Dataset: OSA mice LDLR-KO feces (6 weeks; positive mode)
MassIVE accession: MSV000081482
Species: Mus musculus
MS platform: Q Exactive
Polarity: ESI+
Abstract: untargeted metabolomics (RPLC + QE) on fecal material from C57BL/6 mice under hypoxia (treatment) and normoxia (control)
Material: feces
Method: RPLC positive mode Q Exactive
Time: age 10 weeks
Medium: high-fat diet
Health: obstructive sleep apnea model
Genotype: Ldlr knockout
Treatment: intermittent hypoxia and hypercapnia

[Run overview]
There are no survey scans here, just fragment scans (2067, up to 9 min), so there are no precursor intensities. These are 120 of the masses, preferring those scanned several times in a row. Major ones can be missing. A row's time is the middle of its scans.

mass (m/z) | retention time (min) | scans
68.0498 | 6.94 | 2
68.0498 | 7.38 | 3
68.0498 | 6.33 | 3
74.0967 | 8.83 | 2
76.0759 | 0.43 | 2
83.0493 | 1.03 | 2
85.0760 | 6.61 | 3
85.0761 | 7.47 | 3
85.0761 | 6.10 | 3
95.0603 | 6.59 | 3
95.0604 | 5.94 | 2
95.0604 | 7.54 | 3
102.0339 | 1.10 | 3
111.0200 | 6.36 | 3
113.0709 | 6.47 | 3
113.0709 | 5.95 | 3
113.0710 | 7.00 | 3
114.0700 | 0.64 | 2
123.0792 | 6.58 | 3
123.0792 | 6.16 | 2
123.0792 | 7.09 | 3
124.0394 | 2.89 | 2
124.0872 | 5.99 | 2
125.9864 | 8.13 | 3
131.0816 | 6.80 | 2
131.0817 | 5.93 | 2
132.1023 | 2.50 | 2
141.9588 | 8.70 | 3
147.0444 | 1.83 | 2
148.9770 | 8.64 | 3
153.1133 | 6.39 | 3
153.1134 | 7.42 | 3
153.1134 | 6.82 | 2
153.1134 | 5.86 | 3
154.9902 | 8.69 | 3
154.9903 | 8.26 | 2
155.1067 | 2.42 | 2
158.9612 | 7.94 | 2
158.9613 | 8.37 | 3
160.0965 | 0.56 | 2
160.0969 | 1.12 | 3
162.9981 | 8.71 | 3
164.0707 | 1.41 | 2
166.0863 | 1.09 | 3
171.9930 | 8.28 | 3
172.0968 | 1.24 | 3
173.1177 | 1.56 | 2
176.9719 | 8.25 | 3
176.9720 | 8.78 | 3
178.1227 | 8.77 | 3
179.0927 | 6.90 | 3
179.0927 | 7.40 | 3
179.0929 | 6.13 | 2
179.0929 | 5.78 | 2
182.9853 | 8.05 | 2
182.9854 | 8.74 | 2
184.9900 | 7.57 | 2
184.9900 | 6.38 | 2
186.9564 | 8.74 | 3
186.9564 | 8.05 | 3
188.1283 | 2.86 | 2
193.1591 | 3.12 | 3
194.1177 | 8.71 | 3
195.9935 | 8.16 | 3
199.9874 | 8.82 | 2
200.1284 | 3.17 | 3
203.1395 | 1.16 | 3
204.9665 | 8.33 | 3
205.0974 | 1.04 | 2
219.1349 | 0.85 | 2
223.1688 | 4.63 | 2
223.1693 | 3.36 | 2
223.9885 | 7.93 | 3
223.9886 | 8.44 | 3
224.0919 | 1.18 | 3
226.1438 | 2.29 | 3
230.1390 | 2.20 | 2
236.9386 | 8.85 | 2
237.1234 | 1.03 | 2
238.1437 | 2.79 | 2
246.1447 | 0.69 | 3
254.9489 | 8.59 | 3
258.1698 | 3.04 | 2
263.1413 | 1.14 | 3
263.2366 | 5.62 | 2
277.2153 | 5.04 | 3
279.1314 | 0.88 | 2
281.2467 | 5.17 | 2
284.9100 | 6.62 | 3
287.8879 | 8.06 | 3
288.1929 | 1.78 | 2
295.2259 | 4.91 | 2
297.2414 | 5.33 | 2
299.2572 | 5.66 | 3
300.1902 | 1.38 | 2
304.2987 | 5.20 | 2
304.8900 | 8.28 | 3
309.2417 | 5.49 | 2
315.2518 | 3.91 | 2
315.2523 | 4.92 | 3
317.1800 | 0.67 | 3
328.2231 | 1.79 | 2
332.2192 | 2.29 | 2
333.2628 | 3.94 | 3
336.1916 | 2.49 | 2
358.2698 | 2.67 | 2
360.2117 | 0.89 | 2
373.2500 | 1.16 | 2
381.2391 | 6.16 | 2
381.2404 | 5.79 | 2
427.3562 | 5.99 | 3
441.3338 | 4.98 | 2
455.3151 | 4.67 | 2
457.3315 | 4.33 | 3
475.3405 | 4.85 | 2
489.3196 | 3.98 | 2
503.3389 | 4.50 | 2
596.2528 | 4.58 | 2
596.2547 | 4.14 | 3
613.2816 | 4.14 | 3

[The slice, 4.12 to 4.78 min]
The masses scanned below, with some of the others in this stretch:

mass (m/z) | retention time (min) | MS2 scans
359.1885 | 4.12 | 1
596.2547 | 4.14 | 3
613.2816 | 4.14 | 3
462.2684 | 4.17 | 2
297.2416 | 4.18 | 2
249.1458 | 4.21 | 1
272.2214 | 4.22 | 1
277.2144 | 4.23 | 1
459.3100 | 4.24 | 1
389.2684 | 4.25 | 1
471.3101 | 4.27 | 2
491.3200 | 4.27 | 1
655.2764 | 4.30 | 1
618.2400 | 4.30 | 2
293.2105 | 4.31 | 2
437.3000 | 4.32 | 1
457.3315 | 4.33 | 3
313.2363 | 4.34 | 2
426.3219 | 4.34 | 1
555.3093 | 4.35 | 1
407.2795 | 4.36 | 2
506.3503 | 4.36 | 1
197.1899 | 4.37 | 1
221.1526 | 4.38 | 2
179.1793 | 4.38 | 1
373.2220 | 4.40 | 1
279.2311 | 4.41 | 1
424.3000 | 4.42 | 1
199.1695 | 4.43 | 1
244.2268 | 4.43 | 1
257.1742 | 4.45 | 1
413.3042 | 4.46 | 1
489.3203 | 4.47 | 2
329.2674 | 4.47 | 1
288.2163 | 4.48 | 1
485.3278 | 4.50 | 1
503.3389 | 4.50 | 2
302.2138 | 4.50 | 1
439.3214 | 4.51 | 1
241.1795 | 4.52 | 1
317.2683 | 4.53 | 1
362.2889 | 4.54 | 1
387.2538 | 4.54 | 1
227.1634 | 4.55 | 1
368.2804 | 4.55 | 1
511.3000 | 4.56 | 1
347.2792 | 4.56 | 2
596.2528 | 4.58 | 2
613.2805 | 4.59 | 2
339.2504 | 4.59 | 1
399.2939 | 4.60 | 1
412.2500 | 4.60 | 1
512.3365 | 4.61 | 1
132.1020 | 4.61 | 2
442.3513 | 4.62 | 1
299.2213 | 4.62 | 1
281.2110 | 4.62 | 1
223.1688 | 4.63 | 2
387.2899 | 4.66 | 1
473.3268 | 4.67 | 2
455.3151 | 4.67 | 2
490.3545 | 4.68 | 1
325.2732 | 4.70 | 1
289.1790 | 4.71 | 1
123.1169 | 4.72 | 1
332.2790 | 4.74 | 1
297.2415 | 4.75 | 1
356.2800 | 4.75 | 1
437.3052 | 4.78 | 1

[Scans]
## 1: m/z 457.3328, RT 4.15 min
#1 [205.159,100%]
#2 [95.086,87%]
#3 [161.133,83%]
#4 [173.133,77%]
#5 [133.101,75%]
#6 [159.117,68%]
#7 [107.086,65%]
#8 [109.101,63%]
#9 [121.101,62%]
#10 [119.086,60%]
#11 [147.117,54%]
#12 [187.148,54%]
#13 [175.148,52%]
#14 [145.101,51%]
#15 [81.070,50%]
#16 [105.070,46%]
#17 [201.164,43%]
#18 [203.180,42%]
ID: Level 3: related to the [M+H]+ ion of 3-Hydroxy-11-ursen-28,13-olide, CC1CCC23CCC4(C)C5(C)CCC6C(C)(C)C(O)CCC6(C)C5C=CC4(OC2=O)C3C1C, with +O -CH2 (+1.9793 Da). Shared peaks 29, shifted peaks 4. Ion C29H45O4+, neutral C29H44O4. The scaffold is a hypothesis.
Peak formulas, by exact mass: 81.070 C6H9+; 95.086 C7H11+; 105.070 C8H9+; 107.086 C8H11+; 109.101 C8H13+; 119.086 C9H11+; 133.101 C10H13+; 145.101 C11H13+; 147.117 C11H15+; 159.117 C12H15+; 161.133 C12H17+; 173.133 C13H17+; 175.148 C13H19+; 187.148 C14H19+; 201.164 C15H21+; 203.180 C15H23+; 205.159 C14H21O+

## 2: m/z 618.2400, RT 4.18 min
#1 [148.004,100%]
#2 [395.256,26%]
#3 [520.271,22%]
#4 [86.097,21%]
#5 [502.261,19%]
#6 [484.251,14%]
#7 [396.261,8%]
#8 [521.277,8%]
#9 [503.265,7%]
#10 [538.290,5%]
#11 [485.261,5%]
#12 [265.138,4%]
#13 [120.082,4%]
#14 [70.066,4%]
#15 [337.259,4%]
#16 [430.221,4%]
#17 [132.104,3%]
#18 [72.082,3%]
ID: [M+Na]+ of C26H45NO10S2; a weak lead is 3-Sulfocholyltaurine, CC(CCC(=O)NCCS(=O)(=O)O)C1CCC2C3C(O)CC4CC(OS(=O)(=O)O)CCC4(C)C3CC(O)C12C or something close to it. Estimated probability 0.51.
Peak formulas, by exact mass: 86.097 C5H12N+; 520.271 C26H43NNaO6S+
Possible structures for C26H45NO10S2 [M+Na]+ (probability): 3-Sulfocholyltaurine, CC(CCC(=O)NCCS(=O)(=O)O)C1CCC2C3C(O)CC4CC(OS(=O)(=O)O)CCC4(C)C3CC(O)C12C: 0.14; CC(CCC(=O)NCCS(=O)(=O)O)C1CCC2C3C(OS(=O)(=O)O)CC4CC(O)CCC4(C)C3CC(O)C12C: 0.09; CC(CCC(=O)NCCS(=O)(=O)O)C1CCC2C3C(OS(=O)(=O)O)C(O)C4CC(O)CCC4(C)C3CCC12C: 0.07; something else: 0.70

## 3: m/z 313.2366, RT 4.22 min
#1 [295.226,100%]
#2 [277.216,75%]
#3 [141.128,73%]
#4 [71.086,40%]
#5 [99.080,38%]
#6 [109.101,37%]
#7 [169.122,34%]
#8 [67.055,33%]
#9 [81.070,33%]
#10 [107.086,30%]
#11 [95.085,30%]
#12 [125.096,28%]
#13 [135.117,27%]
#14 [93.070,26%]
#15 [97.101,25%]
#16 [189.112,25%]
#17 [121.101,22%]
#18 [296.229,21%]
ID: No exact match. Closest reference: FA 18:2;O ([M+H]+ 297.2424), shifted by +15.9949 (+O). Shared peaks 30, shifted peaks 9. Ion C18H33O4+, neutral C18H32O4. The scaffold is a hypothesis.
Peak formulas, by exact mass: 67.055 C5H7+; 71.086 C5H11+; 81.070 C6H9+; 93.070 C7H9+; 95.085 C7H11+; 97.101 C7H13+; 99.080 C6H11O+; 107.086 C8H11+; 109.101 C8H13+; 125.096 C8H13O+; 135.117 C10H15+; 169.122 C10H17O2+; 189.112 C9H17O4+; 277.216 C18H29O2+; 295.226 C18H31O3+

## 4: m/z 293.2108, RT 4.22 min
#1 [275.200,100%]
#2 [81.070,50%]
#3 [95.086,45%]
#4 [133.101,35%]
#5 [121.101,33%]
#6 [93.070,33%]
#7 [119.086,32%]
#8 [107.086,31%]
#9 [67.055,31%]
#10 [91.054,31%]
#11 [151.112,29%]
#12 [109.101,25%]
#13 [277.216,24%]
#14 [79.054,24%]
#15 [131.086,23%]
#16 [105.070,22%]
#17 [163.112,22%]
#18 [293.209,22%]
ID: Composition C18H29O3+; not identified further. Estimated probability 1.00. Class: Fatty Acyls.
Peak formulas, by exact mass: 67.055 C5H7+; 79.054 C6H7+; 81.070 C6H9+; 91.054 C7H7+; 93.070 C7H9+; 95.086 C7H11+; 105.070 C8H9+; 107.086 C8H11+; 109.101 C8H13+; 119.086 C9H11+; 131.086 C10H11+; 133.101 C10H13+; 151.112 C10H15O+; 163.112 C11H15O+; 275.200 C18H27O2+; 293.209 C18H29O3+ (precursor)

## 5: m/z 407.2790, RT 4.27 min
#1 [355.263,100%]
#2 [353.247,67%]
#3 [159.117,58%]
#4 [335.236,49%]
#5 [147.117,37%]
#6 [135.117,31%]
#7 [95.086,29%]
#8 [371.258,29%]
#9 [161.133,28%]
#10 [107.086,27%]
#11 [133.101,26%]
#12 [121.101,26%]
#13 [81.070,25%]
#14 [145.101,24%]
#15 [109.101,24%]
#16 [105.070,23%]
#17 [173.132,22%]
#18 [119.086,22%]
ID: Composition C24H39O5+; not identified further. Estimated probability 1.00. Class: Steroids and steroid derivatives.
Peak formulas, by exact mass: 81.070 C6H9+; 95.086 C7H11+; 105.070 C8H9+; 107.086 C8H11+; 109.101 C8H13+; 119.086 C9H11+; 133.101 C10H13+; 135.117 C10H15+; 145.101 C11H13+; 147.117 C11H15+; 159.117 C12H15+; 161.133 C12H17+; 173.132 C13H17+; 335.236 C24H31O+; 353.247 C24H33O2+; 371.258 C24H35O3+

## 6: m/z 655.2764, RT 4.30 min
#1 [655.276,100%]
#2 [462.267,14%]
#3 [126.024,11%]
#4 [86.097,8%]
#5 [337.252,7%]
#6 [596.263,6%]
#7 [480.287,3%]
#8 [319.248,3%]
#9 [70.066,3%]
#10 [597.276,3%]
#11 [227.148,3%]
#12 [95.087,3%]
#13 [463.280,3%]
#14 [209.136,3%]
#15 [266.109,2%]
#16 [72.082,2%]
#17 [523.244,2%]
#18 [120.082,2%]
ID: By mass alone: 120.082 C8H10N+, 95.087 C7H11+, 86.097 C5H12N+, 72.082 C4H10N+, 70.066 C4H8N+. Possible markers: 86.097 (leucine or isoleucine immonium), 70.066 (proline immonium). No formula scored well. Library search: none.

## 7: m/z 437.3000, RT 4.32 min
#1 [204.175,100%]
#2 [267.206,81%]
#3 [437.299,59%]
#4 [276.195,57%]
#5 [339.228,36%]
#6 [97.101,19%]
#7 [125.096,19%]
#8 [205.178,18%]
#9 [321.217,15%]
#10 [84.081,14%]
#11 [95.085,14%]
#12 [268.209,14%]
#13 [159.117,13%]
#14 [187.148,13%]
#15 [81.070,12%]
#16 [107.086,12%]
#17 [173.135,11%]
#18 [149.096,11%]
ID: Ion formula probably C24H41N2O5+. Estimated probability 0.64.
Peak formulas, by exact mass: 81.070 C6H9+; 84.081 C5H10N+; 95.085 C7H11+; 97.101 C7H13+; 107.086 C8H11+; 125.096 C8H13O+; 149.096 C10H13O+; 159.117 C12H15+; 187.148 C14H19+; 204.175 C14H22N+; 267.206 C15H27N2O2+; 276.195 C17H26NO2+; 321.217 C18H29N2O3+; 339.228 C18H31N2O4+; 437.299 C24H41N2O5+ (precursor)

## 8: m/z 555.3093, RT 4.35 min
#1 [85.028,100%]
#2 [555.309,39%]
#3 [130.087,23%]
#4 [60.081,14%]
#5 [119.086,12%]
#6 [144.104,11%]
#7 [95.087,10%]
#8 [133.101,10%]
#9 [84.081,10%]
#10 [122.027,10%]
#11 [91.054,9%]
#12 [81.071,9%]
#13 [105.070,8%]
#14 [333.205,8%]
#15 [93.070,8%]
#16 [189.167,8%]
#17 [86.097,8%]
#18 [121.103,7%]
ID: By mass alone: 133.101 C10H13+, 119.086 C9H11+, 105.070 C8H9+, 95.087 C7H11+, 93.070 C7H9+, 91.054 C7H7+, 86.097 C5H12N+, 85.028 C4H5O2+, 84.081 C5H10N+, 81.071 C6H9+, 60.081 C3H10N+. Possible markers: 85.028 (the acylcarnitine marker). No formula scored well. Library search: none.

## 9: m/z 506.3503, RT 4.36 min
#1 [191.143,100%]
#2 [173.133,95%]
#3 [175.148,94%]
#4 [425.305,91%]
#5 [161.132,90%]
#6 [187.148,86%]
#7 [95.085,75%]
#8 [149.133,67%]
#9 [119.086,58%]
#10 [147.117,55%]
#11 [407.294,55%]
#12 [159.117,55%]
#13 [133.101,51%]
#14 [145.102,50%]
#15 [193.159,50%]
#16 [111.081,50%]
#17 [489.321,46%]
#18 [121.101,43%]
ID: C29H48NO6+; most likely C29H44O6 as [M+NH4]+. No structure assigned. A better scan would help confirm this. Estimated probability 0.78.
Peak formulas, by exact mass: 95.085 C7H11+; 111.081 C7H11O+; 119.086 C9H11+; 133.101 C10H13+; 145.102 C11H13+; 147.117 C11H15+; 149.133 C11H17+; 159.117 C12H15+; 161.132 C12H17+; 173.133 C13H17+; 175.148 C13H19+; 187.148 C14H19+; 191.143 C13H19O+; 193.159 C13H21O+; 407.294 C28H39O2+; 425.305 C28H41O3+; 489.321 C29H45O6+
Possible structures for C29H44O6 [M+NH4]+ (probability): CC1(C)CCC2(C(=O)O)CCC3=C(CCC4C3(C)CCC3C4(C)CC(O)C(O)C3(C)C(=O)O)C2C1: 0.17; CC1(C)CC2C3=CCC4C(C)(CC(=O)O)C(C(C)(C)C(=O)O)CCC4(C)C3(C)CCC2(C(=O)O)C1: 0.03; something else: 0.80

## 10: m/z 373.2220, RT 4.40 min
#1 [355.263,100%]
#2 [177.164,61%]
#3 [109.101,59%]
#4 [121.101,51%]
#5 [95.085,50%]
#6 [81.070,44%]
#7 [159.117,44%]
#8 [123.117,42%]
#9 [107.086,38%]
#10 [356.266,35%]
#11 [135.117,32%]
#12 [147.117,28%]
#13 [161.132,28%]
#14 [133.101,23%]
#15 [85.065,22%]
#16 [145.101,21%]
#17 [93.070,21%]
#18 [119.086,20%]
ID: Ion formula probably C19H33O7+. This ion alone may not settle the call. Estimated probability 0.88.
Peak formulas, by exact mass: 81.070 C6H9+; 85.065 C5H9O+; 93.070 C7H9+; 95.085 C7H11+; 107.086 C8H11+; 109.101 C8H13+; 119.086 C9H11+; 123.117 C9H15+; 133.101 C10H13+; 135.117 C10H15+; 145.101 C11H13+; 147.117 C11H15+; 159.117 C12H15+; 161.132 C12H17+; 177.164 C13H21+

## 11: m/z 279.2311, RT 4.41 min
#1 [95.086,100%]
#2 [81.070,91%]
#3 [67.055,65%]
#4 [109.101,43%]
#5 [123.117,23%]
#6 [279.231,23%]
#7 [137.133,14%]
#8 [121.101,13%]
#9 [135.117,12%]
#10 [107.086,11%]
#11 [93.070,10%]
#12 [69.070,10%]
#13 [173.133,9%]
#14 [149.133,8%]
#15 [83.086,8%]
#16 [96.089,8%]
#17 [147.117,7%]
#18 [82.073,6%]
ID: Composition C18H31O2+; not identified further. Estimated probability 1.00. Class: Fatty Acyls.
Peak formulas, by exact mass: 67.055 C5H7+; 69.070 C5H9+; 81.070 C6H9+; 83.086 C6H11+; 93.070 C7H9+; 95.086 C7H11+; 107.086 C8H11+; 109.101 C8H13+; 123.117 C9H15+; 135.117 C10H15+; 137.133 C10H17+; 147.117 C11H15+; 149.133 C11H17+; 279.231 C18H31O2+ (precursor)

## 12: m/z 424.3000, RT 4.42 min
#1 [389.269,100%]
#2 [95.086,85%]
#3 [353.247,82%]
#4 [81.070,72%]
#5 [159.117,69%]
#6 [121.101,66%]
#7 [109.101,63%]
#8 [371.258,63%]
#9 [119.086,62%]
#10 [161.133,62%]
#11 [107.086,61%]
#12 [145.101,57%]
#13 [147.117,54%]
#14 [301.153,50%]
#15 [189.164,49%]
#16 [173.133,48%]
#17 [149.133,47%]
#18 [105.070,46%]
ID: By mass alone: 173.133 C13H17+, 161.133 C12H17+, 159.117 C12H15+, 149.133 C11H17+, 147.117 C11H15+, 145.101 C11H13+, 119.086 C9H11+, 109.101 C8H13+, 107.086 C8H11+, 105.070 C8H9+, 95.086 C7H11+, 81.070 C6H9+. No formula scored well. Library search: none.

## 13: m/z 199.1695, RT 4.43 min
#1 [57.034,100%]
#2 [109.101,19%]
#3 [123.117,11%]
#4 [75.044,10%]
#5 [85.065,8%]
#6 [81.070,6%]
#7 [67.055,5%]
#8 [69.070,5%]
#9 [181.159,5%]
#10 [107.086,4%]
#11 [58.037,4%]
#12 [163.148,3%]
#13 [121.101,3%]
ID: Composition C12H23O2+; not identified further. Estimated probability 1.00.
Peak formulas, by exact mass: 57.034 C3H5O+; 67.055 C5H7+; 69.070 C5H9+; 75.044 C3H7O2+; 81.070 C6H9+; 85.065 C5H9O+; 109.101 C8H13+; 123.117 C9H15+; 181.159 C12H21O+

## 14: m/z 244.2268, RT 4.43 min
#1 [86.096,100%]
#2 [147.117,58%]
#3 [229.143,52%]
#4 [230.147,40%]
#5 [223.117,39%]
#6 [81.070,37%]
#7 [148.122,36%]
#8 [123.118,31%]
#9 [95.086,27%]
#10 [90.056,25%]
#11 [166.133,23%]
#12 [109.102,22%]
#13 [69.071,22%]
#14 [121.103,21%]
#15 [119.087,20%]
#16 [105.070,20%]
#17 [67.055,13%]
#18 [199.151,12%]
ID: Ion formula probably C14H30NO2+.

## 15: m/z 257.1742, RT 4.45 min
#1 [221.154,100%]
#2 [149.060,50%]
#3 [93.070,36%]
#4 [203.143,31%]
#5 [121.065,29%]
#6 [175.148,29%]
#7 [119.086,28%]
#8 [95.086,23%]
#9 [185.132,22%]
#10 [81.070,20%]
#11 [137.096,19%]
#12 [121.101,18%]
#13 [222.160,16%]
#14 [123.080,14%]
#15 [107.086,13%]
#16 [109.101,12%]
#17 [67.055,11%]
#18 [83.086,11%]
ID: A weak lead: FA 14:2;O2, C14H24O4, [M+H]+. Estimated probability 0.63.
Peak formulas, by exact mass: 67.055 C5H7+; 81.070 C6H9+; 83.086 C6H11+; 93.070 C7H9+; 95.086 C7H11+; 107.086 C8H11+; 109.101 C8H13+; 119.086 C9H11+; 121.065 C8H9O+; 123.080 C8H11O+; 137.096 C9H13O+; 175.148 C13H19+; 185.132 C14H17+; 203.143 C14H19O+; 221.154 C14H21O2+

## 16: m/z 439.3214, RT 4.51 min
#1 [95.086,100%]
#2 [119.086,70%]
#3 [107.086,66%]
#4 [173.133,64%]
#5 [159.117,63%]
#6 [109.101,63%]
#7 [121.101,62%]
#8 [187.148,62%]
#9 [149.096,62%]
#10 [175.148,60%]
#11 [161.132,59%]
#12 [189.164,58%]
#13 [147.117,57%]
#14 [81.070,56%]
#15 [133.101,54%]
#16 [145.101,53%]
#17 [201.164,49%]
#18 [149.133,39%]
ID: By mass alone: 173.133 C13H17+, 161.132 C12H17+, 159.117 C12H15+, 149.133 C11H17+, 147.117 C11H15+, 145.101 C11H13+, 133.101 C10H13+, 119.086 C9H11+, 109.101 C8H13+, 107.086 C8H11+, 95.086 C7H11+, 81.070 C6H9+. No formula scored well. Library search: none.

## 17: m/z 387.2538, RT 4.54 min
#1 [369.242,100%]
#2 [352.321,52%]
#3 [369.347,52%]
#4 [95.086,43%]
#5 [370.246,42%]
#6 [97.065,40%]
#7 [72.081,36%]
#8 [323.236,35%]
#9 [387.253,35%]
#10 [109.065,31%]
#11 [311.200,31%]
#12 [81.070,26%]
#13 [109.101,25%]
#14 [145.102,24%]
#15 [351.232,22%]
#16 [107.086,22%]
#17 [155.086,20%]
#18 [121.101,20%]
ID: Composition C24H35O4+; not identified further. Estimated probability 0.94. Class: Steroids and steroid derivatives. Possibly formed in the source.
Peak formulas, by exact mass: 81.070 C6H9+; 95.086 C7H11+; 97.065 C6H9O+; 107.086 C8H11+; 109.065 C7H9O+; 109.101 C8H13+; 145.102 C11H13+; 155.086 C12H11+; 311.200 C21H27O2+; 323.236 C23H31O+; 351.232 C24H31O2+; 369.242 C24H33O3+; 387.253 C24H35O4+ (precursor)

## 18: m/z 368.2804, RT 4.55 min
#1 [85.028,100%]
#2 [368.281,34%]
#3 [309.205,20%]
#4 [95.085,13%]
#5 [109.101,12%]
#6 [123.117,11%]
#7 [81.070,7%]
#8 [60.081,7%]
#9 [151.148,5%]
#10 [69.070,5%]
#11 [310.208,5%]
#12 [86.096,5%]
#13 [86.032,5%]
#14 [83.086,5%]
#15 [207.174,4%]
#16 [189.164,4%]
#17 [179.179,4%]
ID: CAR 14:2, C21H37NO4, [M+H]+; acylcarnitine by its class-specific fragments. Double-bond position and branching are not determined.
Peak formulas, by exact mass: 60.081 C3H10N+; 69.070 C5H9+; 81.070 C6H9+; 83.086 C6H11+; 85.028 C4H5O2+; 86.096 C5H12N+; 95.085 C7H11+; 109.101 C8H13+; 123.117 C9H15+; 151.148 C11H19+; 207.174 C14H23O+; 309.205 C18H29O4+; 368.281 C21H38NO4+ (precursor)

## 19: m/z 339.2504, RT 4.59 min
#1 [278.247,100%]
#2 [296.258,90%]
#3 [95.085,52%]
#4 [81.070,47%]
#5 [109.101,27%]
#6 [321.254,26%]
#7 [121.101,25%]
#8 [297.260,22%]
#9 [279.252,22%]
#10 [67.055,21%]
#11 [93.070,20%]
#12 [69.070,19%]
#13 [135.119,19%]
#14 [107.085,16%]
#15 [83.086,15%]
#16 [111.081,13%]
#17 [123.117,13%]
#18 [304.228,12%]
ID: By mass alone: 123.117 C9H15+, 109.101 C8H13+, 107.085 C8H11+, 95.085 C7H11+, 93.070 C7H9+, 83.086 C6H11+, 81.070 C6H9+, 69.070 C5H9+, 67.055 C5H7+. No formula scored well. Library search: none.

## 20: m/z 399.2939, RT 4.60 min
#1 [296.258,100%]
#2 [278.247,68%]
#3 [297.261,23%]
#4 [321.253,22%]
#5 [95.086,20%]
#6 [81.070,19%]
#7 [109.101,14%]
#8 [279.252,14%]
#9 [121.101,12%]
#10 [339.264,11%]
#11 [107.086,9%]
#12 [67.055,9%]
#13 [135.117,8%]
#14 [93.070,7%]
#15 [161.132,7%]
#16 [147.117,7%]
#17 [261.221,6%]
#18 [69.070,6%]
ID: By mass alone: 161.132 C12H17+, 147.117 C11H15+, 135.117 C10H15+, 109.101 C8H13+, 107.086 C8H11+, 95.086 C7H11+, 93.070 C7H9+, 81.070 C6H9+, 69.070 C5H9+, 67.055 C5H7+. No formula scored well. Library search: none.

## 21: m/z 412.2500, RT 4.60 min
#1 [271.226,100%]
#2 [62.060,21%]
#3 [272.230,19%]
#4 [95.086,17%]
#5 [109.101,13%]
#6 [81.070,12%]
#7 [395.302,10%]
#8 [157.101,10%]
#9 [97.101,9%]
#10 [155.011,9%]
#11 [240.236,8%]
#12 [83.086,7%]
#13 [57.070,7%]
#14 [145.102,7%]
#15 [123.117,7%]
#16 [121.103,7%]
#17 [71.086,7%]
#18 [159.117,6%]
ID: By mass alone: 159.117 C12H15+, 157.101 C12H13+, 145.102 C11H13+, 123.117 C9H15+, 109.101 C8H13+, 97.101 C7H13+, 95.086 C7H11+, 83.086 C6H11+, 81.070 C6H9+, 71.086 C5H11+, 62.060 C2H8NO+, 57.070 C4H9+. Tentative formulas, best first: C25H34NO4+, score 0.08. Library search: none.

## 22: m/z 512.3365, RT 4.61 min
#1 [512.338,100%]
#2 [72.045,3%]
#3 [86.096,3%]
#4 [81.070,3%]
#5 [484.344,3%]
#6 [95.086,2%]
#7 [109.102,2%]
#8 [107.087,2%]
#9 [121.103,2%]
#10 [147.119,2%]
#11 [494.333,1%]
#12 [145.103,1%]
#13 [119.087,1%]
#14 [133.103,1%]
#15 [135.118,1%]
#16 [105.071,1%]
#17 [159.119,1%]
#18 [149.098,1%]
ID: Ion formula probably C29H47NNaO5+. This ion alone may not settle the call. Estimated probability 0.62.
Peak formulas, by exact mass: 72.045 C3H6NO+; 81.070 C6H9+; 86.096 C5H12N+; 95.086 C7H11+; 105.071 C8H9+; 107.087 C8H11+; 109.102 C8H13+; 119.087 C9H11+; 484.344 C28H47NNaO4+; 512.338 C29H47NNaO5+ (precursor)

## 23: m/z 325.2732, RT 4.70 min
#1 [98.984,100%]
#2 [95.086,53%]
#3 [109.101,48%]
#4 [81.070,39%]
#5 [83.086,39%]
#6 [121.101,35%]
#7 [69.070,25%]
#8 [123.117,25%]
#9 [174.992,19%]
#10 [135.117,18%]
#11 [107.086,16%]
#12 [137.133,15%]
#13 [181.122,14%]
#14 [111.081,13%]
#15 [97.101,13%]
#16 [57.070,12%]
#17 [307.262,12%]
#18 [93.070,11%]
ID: Composition C20H37O3+; not identified further. Estimated probability 0.97.
Peak formulas, by exact mass: 57.070 C4H9+; 69.070 C5H9+; 81.070 C6H9+; 83.086 C6H11+; 93.070 C7H9+; 95.086 C7H11+; 97.101 C7H13+; 107.086 C8H11+; 109.101 C8H13+; 111.081 C7H11O+; 123.117 C9H15+; 135.117 C10H15+; 137.133 C10H17+; 181.122 C11H17O2+; 307.262 C20H35O2+

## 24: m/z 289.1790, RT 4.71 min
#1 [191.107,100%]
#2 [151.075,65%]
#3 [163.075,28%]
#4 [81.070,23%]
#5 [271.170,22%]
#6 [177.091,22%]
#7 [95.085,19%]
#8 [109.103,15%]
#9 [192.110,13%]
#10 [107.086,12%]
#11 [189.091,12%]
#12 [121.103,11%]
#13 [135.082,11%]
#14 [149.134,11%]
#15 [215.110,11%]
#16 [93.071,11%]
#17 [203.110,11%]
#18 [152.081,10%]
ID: C18H25O3+; most likely C18H24O3 as [M+H]+. No structure assigned. Estimated probability 0.77.
Peak formulas, by exact mass: 81.070 C6H9+; 93.071 C7H9+; 95.085 C7H11+; 107.086 C8H11+; 109.103 C8H13+; 151.075 C9H11O2+; 163.075 C10H11O2+; 177.091 C11H13O2+; 189.091 C12H13O2+; 191.107 C12H15O2+; 271.170 C18H23O2+

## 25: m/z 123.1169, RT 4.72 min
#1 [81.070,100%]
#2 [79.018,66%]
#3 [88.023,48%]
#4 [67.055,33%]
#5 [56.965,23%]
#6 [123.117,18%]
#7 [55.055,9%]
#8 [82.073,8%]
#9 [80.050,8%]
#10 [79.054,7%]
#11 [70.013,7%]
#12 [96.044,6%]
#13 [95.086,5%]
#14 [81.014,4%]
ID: Ion formula probably C9H15+.

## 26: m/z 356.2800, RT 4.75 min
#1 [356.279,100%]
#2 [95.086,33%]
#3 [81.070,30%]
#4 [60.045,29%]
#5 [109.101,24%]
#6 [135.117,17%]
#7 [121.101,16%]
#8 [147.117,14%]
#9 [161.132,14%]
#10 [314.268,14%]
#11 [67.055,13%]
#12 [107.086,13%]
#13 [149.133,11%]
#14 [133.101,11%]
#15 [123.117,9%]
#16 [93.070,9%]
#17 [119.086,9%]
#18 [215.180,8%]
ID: C20H38NO4+; most likely C20H37NO4 as [M+H]+. No structure assigned. Estimated probability 0.75.
Peak formulas, by exact mass: 60.045 C2H6NO+; 67.055 C5H7+; 81.070 C6H9+; 93.070 C7H9+; 95.086 C7H11+; 107.086 C8H11+; 109.101 C8H13+; 119.086 C9H11+; 123.117 C9H15+; 133.101 C10H13+; 135.117 C10H15+; 147.117 C11H15+; 149.133 C11H17+; 161.132 C12H17+; 314.268 C18H36NO3+; 356.279 C20H38NO4+ (precursor)

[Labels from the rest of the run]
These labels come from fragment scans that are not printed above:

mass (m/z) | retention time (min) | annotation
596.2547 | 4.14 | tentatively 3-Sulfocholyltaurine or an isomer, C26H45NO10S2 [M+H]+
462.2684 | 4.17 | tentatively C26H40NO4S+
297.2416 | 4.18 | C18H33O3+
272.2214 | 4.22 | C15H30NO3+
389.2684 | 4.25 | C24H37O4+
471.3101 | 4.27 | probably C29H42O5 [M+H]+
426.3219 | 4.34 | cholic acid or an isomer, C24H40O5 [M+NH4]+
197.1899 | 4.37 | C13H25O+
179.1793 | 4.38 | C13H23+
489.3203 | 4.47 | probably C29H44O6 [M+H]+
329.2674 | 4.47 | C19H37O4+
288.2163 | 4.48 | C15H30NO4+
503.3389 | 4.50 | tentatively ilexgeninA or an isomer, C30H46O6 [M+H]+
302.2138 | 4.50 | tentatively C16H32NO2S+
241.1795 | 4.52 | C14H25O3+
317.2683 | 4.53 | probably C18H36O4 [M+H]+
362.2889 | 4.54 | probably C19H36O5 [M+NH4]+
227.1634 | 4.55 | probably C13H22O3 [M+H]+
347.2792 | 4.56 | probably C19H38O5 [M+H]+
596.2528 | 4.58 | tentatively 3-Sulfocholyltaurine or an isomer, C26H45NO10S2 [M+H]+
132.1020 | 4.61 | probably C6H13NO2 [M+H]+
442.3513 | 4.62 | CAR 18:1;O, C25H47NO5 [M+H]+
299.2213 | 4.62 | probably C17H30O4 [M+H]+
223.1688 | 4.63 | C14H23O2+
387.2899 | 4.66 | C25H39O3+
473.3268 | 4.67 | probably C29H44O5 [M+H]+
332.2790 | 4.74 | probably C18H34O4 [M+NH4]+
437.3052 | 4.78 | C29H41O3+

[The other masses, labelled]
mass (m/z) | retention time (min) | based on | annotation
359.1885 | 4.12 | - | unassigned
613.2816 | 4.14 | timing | probably [M+NH4]+ of the molecule that gives 596.2547 (tentatively 3-Sulfocholyltaurine or an isomer)
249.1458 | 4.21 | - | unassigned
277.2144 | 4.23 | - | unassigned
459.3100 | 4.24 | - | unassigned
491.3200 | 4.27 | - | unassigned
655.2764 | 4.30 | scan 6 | unassigned
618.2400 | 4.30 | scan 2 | tentatively 3-Sulfocholyltaurine or an isomer, C26H45NO10S2 [M+Na]+
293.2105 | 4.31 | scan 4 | C18H29O3+
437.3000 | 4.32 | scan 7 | tentatively C24H41N2O5+
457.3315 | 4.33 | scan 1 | probably C29H44O4 [M+H]+
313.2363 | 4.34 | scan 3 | probably C18H32O4 [M+H]+
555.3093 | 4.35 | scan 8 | unassigned
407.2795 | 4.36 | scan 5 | C24H39O5+
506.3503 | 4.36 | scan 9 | probably C29H44O6 [M+NH4]+
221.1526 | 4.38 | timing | probably [M+H-2H2O]+ of the molecule that gives 257.1742 (tentatively FA 14:2;O2)
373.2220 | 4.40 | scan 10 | tentatively C19H33O7+
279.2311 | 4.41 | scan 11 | C18H31O2+
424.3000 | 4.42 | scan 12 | unassigned
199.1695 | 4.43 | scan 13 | C12H23O2+
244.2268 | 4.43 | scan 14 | tentatively C14H30NO2+
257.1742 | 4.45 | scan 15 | tentatively FA 14:2;O2, C14H24O4 [M+H]+
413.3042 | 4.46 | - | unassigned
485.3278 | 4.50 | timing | probably [M+H-H2O]+ of the molecule that gives 503.3389 (tentatively ilexgeninA or an isomer)
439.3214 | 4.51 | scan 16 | unassigned
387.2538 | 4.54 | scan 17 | C24H35O4+
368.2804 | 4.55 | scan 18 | CAR 14:2, C21H37NO4 [M+H]+
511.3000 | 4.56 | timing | probably [M+Na]+ of the molecule that gives 489.3203 (C29H44O6)
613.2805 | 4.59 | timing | probably [M+NH4]+ of the molecule that gives 596.2528 (tentatively 3-Sulfocholyltaurine or an isomer)
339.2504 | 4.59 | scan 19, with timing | probably [M+Na]+ of the molecule that gives 317.2683 (C18H36O4)
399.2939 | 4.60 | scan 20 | unassigned
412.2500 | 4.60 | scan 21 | unassigned
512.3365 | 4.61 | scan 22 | tentatively C29H47NNaO5+
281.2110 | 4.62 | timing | probably [M+H-H2O]+ of the molecule that gives 299.2213 (C17H30O4)
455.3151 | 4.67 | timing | probably [M+H-H2O]+ of the molecule that gives 473.3268 (C29H44O5)
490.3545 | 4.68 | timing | probably [M+NH4]+ of the molecule that gives 473.3268 (C29H44O5)
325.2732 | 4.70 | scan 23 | C20H37O3+
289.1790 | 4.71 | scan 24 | probably C18H24O3 [M+H]+
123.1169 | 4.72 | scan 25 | tentatively C9H15+
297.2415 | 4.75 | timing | probably [M+H-H2O]+ of the molecule that gives 332.2790 (C18H34O4)
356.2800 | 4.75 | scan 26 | probably C20H37NO4 [M+H]+

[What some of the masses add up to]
- At 4.14 min, 2 masses probably come from one molecule, tentatively 3-Sulfocholyltaurine or an isomer (C26H45NO10S2): 596.2547 [M+H]+ and 613.2816 [M+NH4]+.
- At 4.45 min, 2 masses probably come from one molecule, tentatively FA 14:2;O2 (C14H24O4): 257.1742 [M+H]+ and 221.1526 [M+H-2H2O]+.
- At 4.47 min, 2 masses probably come from one molecule, C29H44O6: 489.3203 [M+H]+ and 511.3000 [M+Na]+.
- At 4.50 min, 2 masses probably come from one molecule, tentatively ilexgeninA or an isomer (C30H46O6): 503.3389 [M+H]+ and 485.3278 [M+H-H2O]+.
- At 4.53 min, 2 masses probably come from one molecule, C18H36O4: 317.2683 [M+H]+ and 339.2504 [M+Na]+.
- At 4.58 min, 2 masses probably come from one molecule, tentatively 3-Sulfocholyltaurine or an isomer (C26H45NO10S2): 596.2528 [M+H]+ and 613.2805 [M+NH4]+.
- At 4.62 min, 2 masses probably come from one molecule, C17H30O4: 299.2213 [M+H]+ and 281.2110 [M+H-H2O]+.
- At 4.67 min, 3 masses probably come from one molecule, C29H44O5: 473.3268 [M+H]+, 490.3545 [M+NH4]+ and 455.3151 [M+H-H2O]+.
- At 4.74 min, 2 masses probably come from one molecule, C18H34O4: 332.2790 [M+NH4]+ and 297.2415 [M+H-H2O]+.